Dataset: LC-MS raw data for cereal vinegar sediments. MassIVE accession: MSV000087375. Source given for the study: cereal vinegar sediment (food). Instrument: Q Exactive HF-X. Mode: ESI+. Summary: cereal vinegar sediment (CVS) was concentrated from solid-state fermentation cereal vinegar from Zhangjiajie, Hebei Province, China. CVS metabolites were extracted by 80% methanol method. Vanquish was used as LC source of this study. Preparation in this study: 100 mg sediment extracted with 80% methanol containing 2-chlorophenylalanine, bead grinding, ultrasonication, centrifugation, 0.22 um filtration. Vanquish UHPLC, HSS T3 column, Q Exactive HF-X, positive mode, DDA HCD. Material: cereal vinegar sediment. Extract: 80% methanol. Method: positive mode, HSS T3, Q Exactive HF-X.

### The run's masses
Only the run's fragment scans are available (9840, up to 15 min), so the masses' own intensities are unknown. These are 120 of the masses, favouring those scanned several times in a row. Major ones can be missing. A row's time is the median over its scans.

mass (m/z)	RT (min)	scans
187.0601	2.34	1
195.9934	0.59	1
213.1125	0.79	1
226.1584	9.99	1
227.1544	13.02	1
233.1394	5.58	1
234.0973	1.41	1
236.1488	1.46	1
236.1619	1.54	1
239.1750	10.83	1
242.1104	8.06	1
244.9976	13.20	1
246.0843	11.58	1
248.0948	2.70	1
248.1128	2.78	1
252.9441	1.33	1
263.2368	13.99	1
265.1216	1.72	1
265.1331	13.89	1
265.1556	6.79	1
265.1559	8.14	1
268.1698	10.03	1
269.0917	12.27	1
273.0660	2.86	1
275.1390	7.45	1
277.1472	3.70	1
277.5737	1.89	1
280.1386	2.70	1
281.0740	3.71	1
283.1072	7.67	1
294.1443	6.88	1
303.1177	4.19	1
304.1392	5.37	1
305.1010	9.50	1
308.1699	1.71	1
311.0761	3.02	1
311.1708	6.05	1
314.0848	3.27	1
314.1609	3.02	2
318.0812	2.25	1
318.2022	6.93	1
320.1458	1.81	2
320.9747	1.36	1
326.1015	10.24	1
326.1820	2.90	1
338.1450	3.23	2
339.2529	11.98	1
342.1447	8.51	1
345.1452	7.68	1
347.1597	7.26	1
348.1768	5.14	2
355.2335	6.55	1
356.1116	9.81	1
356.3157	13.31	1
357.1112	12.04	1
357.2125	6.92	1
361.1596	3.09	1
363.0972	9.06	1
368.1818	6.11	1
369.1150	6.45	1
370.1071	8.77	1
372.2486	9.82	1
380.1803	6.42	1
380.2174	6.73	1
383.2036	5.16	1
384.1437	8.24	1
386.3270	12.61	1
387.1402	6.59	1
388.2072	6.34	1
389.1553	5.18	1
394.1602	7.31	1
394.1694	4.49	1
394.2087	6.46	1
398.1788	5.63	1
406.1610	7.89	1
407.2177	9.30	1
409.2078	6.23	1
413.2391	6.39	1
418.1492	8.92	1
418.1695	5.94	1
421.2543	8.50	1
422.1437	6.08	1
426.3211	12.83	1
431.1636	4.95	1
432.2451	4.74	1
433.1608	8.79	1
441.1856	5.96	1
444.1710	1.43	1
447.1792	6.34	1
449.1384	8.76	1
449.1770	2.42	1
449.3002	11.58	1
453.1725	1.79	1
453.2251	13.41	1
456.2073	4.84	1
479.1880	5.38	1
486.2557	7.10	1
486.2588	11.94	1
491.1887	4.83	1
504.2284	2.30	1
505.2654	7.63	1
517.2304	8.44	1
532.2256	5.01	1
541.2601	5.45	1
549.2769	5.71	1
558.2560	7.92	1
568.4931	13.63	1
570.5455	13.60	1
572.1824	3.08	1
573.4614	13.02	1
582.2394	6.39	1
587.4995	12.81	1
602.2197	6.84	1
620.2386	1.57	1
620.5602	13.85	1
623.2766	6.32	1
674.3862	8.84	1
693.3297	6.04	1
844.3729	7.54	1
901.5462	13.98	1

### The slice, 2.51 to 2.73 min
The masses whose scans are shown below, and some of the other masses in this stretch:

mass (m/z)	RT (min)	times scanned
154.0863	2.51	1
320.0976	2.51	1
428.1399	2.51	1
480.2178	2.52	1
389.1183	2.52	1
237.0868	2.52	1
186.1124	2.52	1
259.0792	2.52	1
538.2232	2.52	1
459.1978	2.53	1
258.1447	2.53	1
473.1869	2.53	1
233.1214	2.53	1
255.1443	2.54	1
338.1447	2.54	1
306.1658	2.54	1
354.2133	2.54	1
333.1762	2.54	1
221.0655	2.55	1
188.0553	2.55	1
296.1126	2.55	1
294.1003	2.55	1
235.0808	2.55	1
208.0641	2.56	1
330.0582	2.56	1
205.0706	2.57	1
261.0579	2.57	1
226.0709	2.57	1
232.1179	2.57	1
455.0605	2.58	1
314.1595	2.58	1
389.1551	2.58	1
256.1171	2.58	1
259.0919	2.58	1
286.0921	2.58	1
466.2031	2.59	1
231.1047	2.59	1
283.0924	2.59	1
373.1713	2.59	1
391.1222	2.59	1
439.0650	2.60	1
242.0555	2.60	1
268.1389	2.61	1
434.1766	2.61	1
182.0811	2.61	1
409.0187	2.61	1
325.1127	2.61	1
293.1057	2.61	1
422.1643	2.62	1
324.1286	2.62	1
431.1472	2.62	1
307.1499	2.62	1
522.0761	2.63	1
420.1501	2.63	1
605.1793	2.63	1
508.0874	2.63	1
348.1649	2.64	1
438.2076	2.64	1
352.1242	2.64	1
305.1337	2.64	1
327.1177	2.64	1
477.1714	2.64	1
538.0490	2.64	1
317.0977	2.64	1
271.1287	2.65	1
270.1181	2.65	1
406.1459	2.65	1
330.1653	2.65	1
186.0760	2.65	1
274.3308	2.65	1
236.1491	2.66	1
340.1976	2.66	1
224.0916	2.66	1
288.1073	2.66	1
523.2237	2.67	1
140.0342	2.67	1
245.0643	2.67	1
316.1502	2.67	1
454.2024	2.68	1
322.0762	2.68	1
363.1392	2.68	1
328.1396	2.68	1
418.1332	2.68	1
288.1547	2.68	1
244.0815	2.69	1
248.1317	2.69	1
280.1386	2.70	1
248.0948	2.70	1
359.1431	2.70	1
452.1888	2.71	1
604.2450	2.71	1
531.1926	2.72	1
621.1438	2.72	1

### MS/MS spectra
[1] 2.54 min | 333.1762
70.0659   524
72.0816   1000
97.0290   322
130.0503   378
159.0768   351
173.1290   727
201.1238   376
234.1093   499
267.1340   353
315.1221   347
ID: By mass alone: 173.1290 C8H17N2O2+, 159.0768 C6H11N2O3+, 130.0503 C5H8NO3+, 97.0290 C5H5O2+, 72.0816 C4H10N+, 70.0659 C4H8N+. Often a marker: 70.0659 (proline immonium); isomers are possible. Ranked ion formulas (unconfirmed): C13H25N4O6+, score 0.08.

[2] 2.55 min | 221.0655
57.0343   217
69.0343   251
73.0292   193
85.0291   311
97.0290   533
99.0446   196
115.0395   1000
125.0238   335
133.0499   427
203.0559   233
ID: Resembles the [M+H]+ spectrum of Glucono-1,5-lactone (O=C1OC(CO)C(O)C(O)C1O, m/z 179.0550); the precursor differs by +C2H2O. Formula C8H12O7, [M+H]+. The scaffold is a hypothesis.
Peak formulas, by exact mass: 57.0343 C3H5O+; 69.0343 C4H5O+; 73.0292 C3H5O2+; 85.0291 C4H5O2+; 97.0290 C5H5O2+; 99.0446 C5H7O2+; 115.0395 C5H7O3+; 125.0238 C6H5O3+; 133.0499 C5H9O4+ (C3H4O3 lost)

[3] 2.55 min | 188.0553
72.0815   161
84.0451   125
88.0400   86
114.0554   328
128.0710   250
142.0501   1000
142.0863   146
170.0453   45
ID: The ion is C7H10NO5+. Class: Carboxylic acids and derivatives.
Peak formulas, by exact mass: 72.0815 C4H10N+; 84.0451 C4H6NO+; 88.0400 C3H6NO2+; 114.0554 C5H8NO2+ (C2H2O3 lost); 142.0501 C6H8NO3+ (CH2O2 lost); 170.0453 C7H8NO4+ (H2O lost)

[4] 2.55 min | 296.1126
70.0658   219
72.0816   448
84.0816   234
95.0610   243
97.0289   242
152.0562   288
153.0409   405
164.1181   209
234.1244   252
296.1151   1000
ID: By mass alone: 97.0289 C5H5O2+, 95.0610 C5H7N2+, 84.0816 C5H10N+, 72.0816 C4H10N+, 70.0658 C4H8N+. Often a marker: 84.0816 (lysine or pipecolate immonium), 70.0658 (proline immonium); isomers are possible.

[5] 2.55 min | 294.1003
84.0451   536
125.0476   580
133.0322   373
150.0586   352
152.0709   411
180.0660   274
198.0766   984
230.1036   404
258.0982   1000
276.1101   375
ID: Ion formula probably C11H20NO6S+.
Peak formulas, by exact mass: 84.0451 C4H6NO+; 125.0476 C6H7NO2+•; 133.0322 C5H9O2S+; 150.0586 C5H12NO2S+; 152.0709 C8H10NO2+; 180.0660 C9H10NO3+; 198.0766 C9H12NO4+; 230.1036 C10H16NO5+ (CH4OS lost); 258.0982 C11H16NO6+

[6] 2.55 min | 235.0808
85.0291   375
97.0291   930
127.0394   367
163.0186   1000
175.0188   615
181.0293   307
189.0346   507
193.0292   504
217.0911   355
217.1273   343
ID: By mass alone: 127.0394 C6H7O3+, 97.0291 C5H5O2+, 85.0291 C4H5O2+.

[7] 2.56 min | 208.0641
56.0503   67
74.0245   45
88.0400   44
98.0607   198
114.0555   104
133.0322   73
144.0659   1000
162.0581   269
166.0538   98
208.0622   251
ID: Ion C7H14NO4S+, likely [M+H]+ of C7H13NO4S; structure open. Class: Carboxylic acids and derivatives. A better scan would help confirm this.
Possible structures for C7H13NO4S [M+H]+ (probability): N-Acetylmethionine sulfoxide, CC(=O)NC(CCS(C)=O)C(=O)O, p=19%; something else, p=81%
Peak formulas, by exact mass: 56.0503 C3H6N+; 74.0245 C2H4NO2+; 88.0400 C3H6NO2+; 98.0607 C5H8NO+; 114.0555 C5H8NO2+ (C2H6O2S lost); 133.0322 C5H9O2S+ (C2H5NO2 lost); 144.0659 C6H10NO3+ (CH4OS lost); 162.0581 C6H12NO2S+ (CH2O2 lost); 166.0538 C5H12NO3S+ (C2H2O lost)

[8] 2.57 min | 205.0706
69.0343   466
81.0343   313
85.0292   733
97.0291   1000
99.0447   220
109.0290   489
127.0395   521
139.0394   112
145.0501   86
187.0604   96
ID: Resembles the [M+H-H2O]+ spectrum of N-Acetyl-D-Mannosamine (CC(O)=NC(C=O)C(O)C(O)C(O)CO, m/z 204.0866); the precursor differs by +O -HN. That gives C8H13O6+. The scaffold is a hypothesis.
Peak formulas, by exact mass: 69.0343 C4H5O+; 81.0343 C5H5O+; 85.0292 C4H5O2+; 97.0291 C5H5O2+; 99.0447 C5H7O2+; 109.0290 C6H5O2+; 127.0395 C6H7O3+ (C2H6O3 lost); 139.0394 C7H7O3+; 145.0501 C6H9O4+ (C2H4O2 lost)

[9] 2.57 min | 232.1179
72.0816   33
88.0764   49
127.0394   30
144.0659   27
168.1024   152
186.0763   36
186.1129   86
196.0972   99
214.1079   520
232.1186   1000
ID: The ion is C10H18NO5+.
Peak formulas, by exact mass: 72.0816 C4H10N+; 88.0764 C4H10NO+; 127.0394 C6H7O3+; 144.0659 C6H10NO3+ (C4H8O2 lost); 168.1024 C9H14NO2+ (CH2O2 + H2O lost); 186.0763 C8H12NO4+ (C2H6O lost); 186.1129 C9H16NO3+ (CH2O2 lost); 196.0972 C10H14NO3+ (2 H2O lost); 214.1079 C10H16NO4+ (H2O lost); 232.1186 C10H18NO5+ precursor

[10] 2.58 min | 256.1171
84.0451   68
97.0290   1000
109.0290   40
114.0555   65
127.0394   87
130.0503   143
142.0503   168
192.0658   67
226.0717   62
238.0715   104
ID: The ion is C12H18NO5+.
Peak formulas, by exact mass: 84.0451 C4H6NO+; 97.0290 C5H5O2+; 109.0290 C6H5O2+; 114.0555 C5H8NO2+; 127.0394 C6H7O3+; 130.0503 C5H8NO3+; 142.0503 C6H8NO3+; 192.0658 C10H10NO3+; 226.0717 C10H12NO5+ (C2H6 lost)

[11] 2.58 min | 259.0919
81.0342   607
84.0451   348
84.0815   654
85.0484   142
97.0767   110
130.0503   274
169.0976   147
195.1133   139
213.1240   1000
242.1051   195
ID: Ion C10H15N2O6+, likely [M+H]+ of C10H14N2O6; structure open.
Peak formulas, by exact mass: 81.0342 C5H5O+; 84.0451 C4H6NO+; 84.0815 C5H10N+; 97.0767 C5H9N2+; 130.0503 C5H8NO3+; 169.0976 C8H13N2O2+ (C2H2O4 lost)

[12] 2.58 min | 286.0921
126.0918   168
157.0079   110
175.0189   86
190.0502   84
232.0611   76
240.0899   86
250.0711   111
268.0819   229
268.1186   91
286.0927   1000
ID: Ion formula probably C12H16NO7+.
Peak formulas, by exact mass: 126.0918 C7H12NO+; 190.0502 C10H8NO3+; 232.0611 C12H10NO4+ (3 H2O lost); 268.0819 C12H14NO6+ (H2O lost); 286.0927 C12H16NO7+ precursor

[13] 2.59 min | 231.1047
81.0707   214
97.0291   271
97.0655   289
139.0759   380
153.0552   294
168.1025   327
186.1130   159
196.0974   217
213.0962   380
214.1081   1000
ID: Neutral losses: H2O to 213.0962. By mass alone: 97.0655 C6H9O+, 97.0291 C5H5O2+, 81.0707 C6H9+.

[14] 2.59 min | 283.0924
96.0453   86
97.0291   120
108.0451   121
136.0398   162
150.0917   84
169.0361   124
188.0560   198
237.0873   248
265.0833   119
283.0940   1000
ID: The ion is C12H15N2O6+.
Peak formulas, by exact mass: 96.0453 C5H6NO+; 97.0291 C5H5O2+; 108.0451 C6H6NO+; 136.0398 C7H6NO2+; 150.0917 C9H12NO+; 188.0560 C7H10NO5+ (C5H5NO lost); 237.0873 C11H13N2O4+ (CH2O2 lost); 265.0833 C12H13N2O5+ (H2O lost); 283.0940 C12H15N2O6+ precursor

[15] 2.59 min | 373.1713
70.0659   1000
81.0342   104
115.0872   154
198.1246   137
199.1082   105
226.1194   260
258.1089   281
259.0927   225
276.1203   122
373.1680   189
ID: Tentatively Pro-Gln-Glu, NC(=O)CCC(NC(=O)C1CCCN1)C(=O)NC(CCC(=O)O)C(=O)O or a related isomer (C15H24N4O7, [M+H]+).
Peak formulas, by exact mass: 70.0659 C4H8N+; 81.0342 C5H5O+; 115.0872 C5H11N2O+; 198.1246 C9H16N3O2+; 199.1082 C9H15N2O3+; 226.1194 C10H16N3O3+; 258.1089 C10H16N3O5+; 259.0927 C10H15N2O6+; 276.1203 C10H18N3O6+ (C5H7NO lost)

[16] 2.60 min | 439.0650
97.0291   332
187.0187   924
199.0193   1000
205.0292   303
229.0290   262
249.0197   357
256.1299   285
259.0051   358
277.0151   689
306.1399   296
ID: By mass alone: 97.0291 C5H5O2+.

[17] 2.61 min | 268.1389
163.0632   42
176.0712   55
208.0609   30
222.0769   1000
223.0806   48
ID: The ion is C10H22NO7+. Another ion of the same compound would help confirm this. Some main peaks are unassigned, so the spectrum may be mixed.

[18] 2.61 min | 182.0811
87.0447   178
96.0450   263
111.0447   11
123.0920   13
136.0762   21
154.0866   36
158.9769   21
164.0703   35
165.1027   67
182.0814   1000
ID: The ion is C9H12NO3+.
Peak formulas, by exact mass: 87.0447 C4H7O2+ (C5H5NO lost); 96.0450 C5H6NO+ (C4H6O2 lost); 111.0447 C6H7O2+ (C3H5NO lost); 136.0762 C8H10NO+ (CH2O2 lost); 154.0866 C8H12NO2+ (CO lost); 182.0814 C9H12NO3+ precursor

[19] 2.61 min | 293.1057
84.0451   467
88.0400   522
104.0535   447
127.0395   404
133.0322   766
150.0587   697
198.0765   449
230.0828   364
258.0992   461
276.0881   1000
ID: By mass alone: 127.0395 C6H7O3+, 88.0400 C3H6NO2+, 84.0451 C4H6NO+. Often a marker: 84.0451 (glutamate or glutamine fragment); isomers are possible.

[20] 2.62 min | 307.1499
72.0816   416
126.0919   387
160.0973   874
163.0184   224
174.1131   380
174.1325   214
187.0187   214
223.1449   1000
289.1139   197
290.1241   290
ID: Ion formula probably C12H23N2O7+.
Peak formulas, by exact mass: 72.0816 C4H10N+; 126.0919 C7H12NO+; 160.0973 C7H14NO3+; 174.1131 C8H16NO3+; 290.1241 C12H20NO7+ (NH3 lost)

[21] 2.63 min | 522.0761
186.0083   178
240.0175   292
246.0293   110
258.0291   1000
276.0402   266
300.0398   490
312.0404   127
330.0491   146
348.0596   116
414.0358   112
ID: No annotation.

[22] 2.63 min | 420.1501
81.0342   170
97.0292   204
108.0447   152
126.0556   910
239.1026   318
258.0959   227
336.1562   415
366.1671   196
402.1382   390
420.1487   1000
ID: By mass alone: 126.0556 C6H8NO2+, 108.0447 C6H6NO+, 97.0292 C5H5O2+, 81.0342 C5H5O+.

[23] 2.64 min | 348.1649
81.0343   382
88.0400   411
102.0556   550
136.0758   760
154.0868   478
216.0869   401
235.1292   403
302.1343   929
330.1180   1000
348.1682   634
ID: By mass alone: 154.0868 C8H12NO2+, 102.0556 C4H8NO2+, 88.0400 C3H6NO2+, 81.0343 C5H5O+.

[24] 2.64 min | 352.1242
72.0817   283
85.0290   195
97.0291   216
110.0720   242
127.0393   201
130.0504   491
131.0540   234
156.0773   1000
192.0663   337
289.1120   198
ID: The ion is C13H22NO10+. A better scan would help confirm this.

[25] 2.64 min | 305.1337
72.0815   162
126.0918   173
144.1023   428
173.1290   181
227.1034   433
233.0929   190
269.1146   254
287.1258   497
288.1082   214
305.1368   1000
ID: Precursor ion composition C12H21N2O7+; no structure assigned.
Peak formulas, by exact mass: 72.0815 C4H10N+; 126.0918 C7H12NO+; 144.1023 C7H14NO2+; 173.1290 C8H17N2O2+; 227.1034 C10H15N2O4+ (C2H6O3 lost); 233.0929 C12H13N2O3+; 269.1146 C12H17N2O5+ (2 H2O lost); 287.1258 C12H19N2O6+ (H2O lost); 288.1082 C12H18NO7+ (NH3 lost); 305.1368 C12H21N2O7+ precursor

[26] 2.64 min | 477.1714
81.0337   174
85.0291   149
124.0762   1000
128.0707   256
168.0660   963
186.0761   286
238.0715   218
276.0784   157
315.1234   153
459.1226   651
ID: Ion formula probably C19H29N2O12+. Another ion of the same compound would help confirm this.
Peak formulas, by exact mass: 81.0337 C5H5O+; 85.0291 C4H5O2+; 124.0762 C7H10NO+; 128.0707 C6H10NO2+; 168.0660 C8H10NO3+; 186.0761 C8H12NO4+; 238.0715 C11H12NO5+; 315.1234 C18H19O5+

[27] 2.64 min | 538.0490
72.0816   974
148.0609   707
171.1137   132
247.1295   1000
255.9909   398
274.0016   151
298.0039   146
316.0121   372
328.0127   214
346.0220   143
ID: By mass alone: 171.1137 C8H15N2O2+, 148.0609 C5H10NO4+, 72.0816 C4H10N+.

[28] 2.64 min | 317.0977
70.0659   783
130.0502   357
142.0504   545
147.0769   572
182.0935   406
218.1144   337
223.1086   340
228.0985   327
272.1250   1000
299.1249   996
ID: By mass alone: 147.0769 C5H11N2O3+, 142.0504 C6H8NO3+, 130.0502 C5H8NO3+, 70.0659 C4H8N+. Often a marker: 70.0659 (proline immonium); isomers are possible.

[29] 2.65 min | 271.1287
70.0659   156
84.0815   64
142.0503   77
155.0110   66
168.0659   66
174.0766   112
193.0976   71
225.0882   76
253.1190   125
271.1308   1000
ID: The ion is C12H19N2O5+.
Peak formulas, by exact mass: 70.0659 C4H8N+; 84.0815 C5H10N+; 142.0503 C6H8NO3+; 168.0659 C8H10NO3+; 174.0766 C7H12NO4+ (C5H7NO lost); 193.0976 C10H13N2O2+ (C2H6O3 lost); 225.0882 C10H13N2O4+ (C2H6O lost); 253.1190 C12H17N2O4+ (H2O lost); 271.1308 C12H19N2O5+ precursor

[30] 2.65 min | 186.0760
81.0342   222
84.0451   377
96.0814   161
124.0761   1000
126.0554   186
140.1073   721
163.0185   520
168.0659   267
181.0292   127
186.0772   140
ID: The ion is C8H12NO4+.
Peak formulas, by exact mass: 81.0342 C5H5O+; 84.0451 C4H6NO+; 96.0814 C6H10N+ (C2H2O4 lost); 124.0761 C7H10NO+ (CH2O3 lost); 126.0554 C6H8NO2+ (C2H4O2 lost); 168.0659 C8H10NO3+ (H2O lost); 186.0772 C8H12NO4+ precursor

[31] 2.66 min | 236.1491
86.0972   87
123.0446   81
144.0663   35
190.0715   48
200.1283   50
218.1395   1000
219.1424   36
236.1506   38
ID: Ion C10H22NO5+, likely [M+H]+ of C10H21NO5; structure open. Class: Organooxygen compounds.
Peak formulas, by exact mass: 86.0972 C5H12N+; 123.0446 C7H7O2+; 200.1283 C10H18NO3+ (2 H2O lost); 218.1395 C10H20NO4+ (H2O lost); 236.1506 C10H22NO5+ precursor

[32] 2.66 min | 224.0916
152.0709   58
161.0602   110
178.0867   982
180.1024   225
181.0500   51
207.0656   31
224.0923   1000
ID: The ion is C11H14NO4+.
Peak formulas, by exact mass: 152.0709 C8H10NO2+ (C3H4O2 lost); 161.0602 C10H9O2+ (CH5NO2 lost); 178.0867 C10H12NO2+ (CH2O2 lost); 180.1024 C10H14NO2+ (CO2 lost); 181.0500 C9H9O4+ (C2H5N lost); 224.0923 C11H14NO4+ precursor

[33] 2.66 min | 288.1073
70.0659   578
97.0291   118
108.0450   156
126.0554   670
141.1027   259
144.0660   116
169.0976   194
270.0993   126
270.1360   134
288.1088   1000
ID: The ion is C12H18NO7+. Another ion of the same compound would help confirm this.
Peak formulas, by exact mass: 70.0659 C4H8N+; 97.0291 C5H5O2+; 108.0450 C6H6NO+; 126.0554 C6H8NO2+; 144.0660 C6H10NO3+; 270.0993 C12H16NO6+ (H2O lost); 288.1088 C12H18NO7+ precursor

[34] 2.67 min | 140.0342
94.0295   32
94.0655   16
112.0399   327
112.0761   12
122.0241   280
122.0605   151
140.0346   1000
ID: Ion C6H6NO3+, likely [M+H]+ of C6H5NO3; structure open.
Possible structures for C6H5NO3 [M+H]+ (probability): 2-oxo-1H-pyridine-3-carboxylic acid, O=C(O)c1ccc[nH]c1=O, p=23%; 5-hydroxy-6-oxo-1H-pyridine-2-carbaldehyde, O=Cc1ccc(O)c(=O)[nH]1, p=4%; something else, p=73%
Peak formulas, by exact mass: 94.0295 C5H4NO+ (CH2O2 lost); 112.0399 C5H6NO2+ (CO lost); 122.0241 C6H4NO2+ (H2O lost); 140.0346 C6H6NO3+ precursor

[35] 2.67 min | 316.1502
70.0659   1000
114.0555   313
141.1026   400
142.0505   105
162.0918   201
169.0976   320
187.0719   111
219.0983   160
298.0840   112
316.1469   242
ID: The ion is C13H22N3O6+.
Peak formulas, by exact mass: 70.0659 C4H8N+; 114.0555 C5H8NO2+; 141.1026 C7H13N2O+; 142.0505 C6H8NO3+; 162.0918 C10H12NO+; 169.0976 C8H13N2O2+; 187.0719 C7H11N2O4+; 219.0983 C8H15N2O5+ (C5H7NO lost)

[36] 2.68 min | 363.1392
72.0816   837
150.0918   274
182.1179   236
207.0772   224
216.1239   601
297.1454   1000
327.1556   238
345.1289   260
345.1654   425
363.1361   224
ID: Ion C14H23N2O9+, likely [M+H]+ of C14H22N2O9; structure open. A better scan would help confirm this.
Peak formulas, by exact mass: 72.0816 C4H10N+; 150.0918 C9H12NO+; 182.1179 C10H16NO2+; 216.1239 C10H18NO4+

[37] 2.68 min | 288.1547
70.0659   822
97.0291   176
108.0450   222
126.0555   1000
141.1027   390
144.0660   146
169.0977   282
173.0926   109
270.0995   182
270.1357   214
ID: Ion C12H22N3O5+, likely [M+H]+ of C12H21N3O5; structure open.
Peak formulas, by exact mass: 70.0659 C4H8N+; 97.0291 C5H5O2+; 108.0450 C6H6NO+; 126.0555 C6H8NO2+; 141.1027 C7H13N2O+; 144.0660 C6H10NO3+; 169.0977 C8H13N2O2+; 173.0926 C7H13N2O3+

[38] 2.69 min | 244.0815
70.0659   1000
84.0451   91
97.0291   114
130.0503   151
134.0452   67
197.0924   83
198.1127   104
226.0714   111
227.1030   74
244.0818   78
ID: Ion C10H14NO6+, likely [M+H]+ of C10H13NO6; structure open. Class: Carboxylic acids and derivatives.
Peak formulas, by exact mass: 70.0659 C4H8N+; 84.0451 C4H6NO+; 97.0291 C5H5O2+; 130.0503 C5H8NO3+; 134.0452 C4H8NO4+; 226.0714 C10H12NO5+ (H2O lost); 244.0818 C10H14NO6+ precursor

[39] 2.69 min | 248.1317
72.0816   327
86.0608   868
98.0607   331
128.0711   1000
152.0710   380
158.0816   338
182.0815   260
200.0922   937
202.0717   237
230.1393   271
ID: By mass alone: 158.0816 C7H12NO3+, 128.0711 C6H10NO2+, 98.0607 C5H8NO+, 86.0608 C4H8NO+, 72.0816 C4H10N+.

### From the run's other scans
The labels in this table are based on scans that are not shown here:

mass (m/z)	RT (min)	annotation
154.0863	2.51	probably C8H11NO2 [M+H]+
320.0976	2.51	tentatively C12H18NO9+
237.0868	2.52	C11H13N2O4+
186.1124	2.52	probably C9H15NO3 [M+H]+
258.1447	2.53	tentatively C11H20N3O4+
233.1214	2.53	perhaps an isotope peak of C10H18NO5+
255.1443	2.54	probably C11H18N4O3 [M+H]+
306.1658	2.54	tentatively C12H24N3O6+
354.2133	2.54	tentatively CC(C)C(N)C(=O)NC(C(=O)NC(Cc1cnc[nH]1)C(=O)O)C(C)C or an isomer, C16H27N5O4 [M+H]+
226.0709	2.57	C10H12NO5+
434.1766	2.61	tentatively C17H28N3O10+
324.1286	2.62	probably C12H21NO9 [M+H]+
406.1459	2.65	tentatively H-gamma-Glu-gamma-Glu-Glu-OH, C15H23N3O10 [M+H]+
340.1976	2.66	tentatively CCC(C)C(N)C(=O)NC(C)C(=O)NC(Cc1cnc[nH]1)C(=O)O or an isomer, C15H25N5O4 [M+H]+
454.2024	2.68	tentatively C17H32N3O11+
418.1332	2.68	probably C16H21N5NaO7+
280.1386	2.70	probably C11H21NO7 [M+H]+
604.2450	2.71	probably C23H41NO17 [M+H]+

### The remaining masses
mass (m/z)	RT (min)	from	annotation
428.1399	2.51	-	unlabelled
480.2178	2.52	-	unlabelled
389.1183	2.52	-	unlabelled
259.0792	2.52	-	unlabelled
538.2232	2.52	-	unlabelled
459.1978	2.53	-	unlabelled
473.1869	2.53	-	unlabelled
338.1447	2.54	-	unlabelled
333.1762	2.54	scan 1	unlabelled
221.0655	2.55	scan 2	probably C8H12O7 [M+H]+
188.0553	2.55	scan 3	C7H10NO5+
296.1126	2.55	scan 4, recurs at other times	unlabelled (perhaps background, or a peak's tail)
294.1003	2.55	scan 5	tentatively C11H20NO6S+
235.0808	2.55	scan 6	unlabelled
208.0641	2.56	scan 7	probably C7H13NO4S [M+H]+
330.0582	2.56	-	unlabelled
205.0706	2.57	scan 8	C8H13O6+
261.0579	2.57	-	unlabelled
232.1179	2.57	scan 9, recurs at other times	C10H18NO5+ (perhaps background, or a peak's tail)
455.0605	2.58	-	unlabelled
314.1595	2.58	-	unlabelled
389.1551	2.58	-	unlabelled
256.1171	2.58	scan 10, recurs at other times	C12H18NO5+ (perhaps background, or a peak's tail)
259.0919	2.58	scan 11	probably C10H14N2O6 [M+H]+
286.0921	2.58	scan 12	tentatively C12H16NO7+
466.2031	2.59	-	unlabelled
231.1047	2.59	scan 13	unlabelled
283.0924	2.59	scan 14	C12H15N2O6+
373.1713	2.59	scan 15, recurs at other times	tentatively Pro-Gln-Glu or an isomer, C15H24N4O7 [M+H]+ (perhaps background, or a peak's tail)
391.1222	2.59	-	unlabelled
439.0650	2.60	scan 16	unlabelled
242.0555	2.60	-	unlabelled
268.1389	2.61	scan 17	probably C10H22NO7+ (the spectrum may be mixed)
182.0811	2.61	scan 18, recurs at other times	C9H12NO3+ (perhaps background, or a peak's tail)
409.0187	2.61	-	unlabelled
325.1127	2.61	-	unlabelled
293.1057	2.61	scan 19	unlabelled
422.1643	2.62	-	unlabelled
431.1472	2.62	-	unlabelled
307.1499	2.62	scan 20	tentatively C12H23N2O7+
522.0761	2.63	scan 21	unlabelled
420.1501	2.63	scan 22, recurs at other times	unlabelled (perhaps background, or a peak's tail)
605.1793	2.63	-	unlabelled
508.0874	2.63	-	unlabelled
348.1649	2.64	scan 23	unlabelled
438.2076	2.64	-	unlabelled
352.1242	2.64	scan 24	probably C13H22NO10+
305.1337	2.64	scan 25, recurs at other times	C12H21N2O7+ (perhaps background, or a peak's tail)
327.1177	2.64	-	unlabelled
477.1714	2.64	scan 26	tentatively C19H29N2O12+
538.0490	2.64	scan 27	unlabelled
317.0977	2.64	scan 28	unlabelled
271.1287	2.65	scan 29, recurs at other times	C12H19N2O5+ (perhaps background, or a peak's tail)
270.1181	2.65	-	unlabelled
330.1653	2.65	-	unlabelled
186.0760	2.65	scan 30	C8H12NO4+
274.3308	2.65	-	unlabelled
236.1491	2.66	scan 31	probably C10H21NO5 [M+H]+
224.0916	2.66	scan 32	C11H14NO4+
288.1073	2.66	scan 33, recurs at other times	probably C12H18NO7+ (perhaps background, or a peak's tail)
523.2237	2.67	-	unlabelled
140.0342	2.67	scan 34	probably C6H5NO3 [M+H]+
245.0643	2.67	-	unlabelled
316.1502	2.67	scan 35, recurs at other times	C13H22N3O6+ (perhaps background, or a peak's tail)
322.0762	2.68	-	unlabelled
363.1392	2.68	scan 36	probably C14H22N2O9 [M+H]+
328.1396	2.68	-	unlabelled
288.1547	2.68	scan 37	probably C12H21N3O5 [M+H]+
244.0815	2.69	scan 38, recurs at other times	probably C10H13NO6 [M+H]+ (perhaps background, or a peak's tail)
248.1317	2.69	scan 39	unlabelled
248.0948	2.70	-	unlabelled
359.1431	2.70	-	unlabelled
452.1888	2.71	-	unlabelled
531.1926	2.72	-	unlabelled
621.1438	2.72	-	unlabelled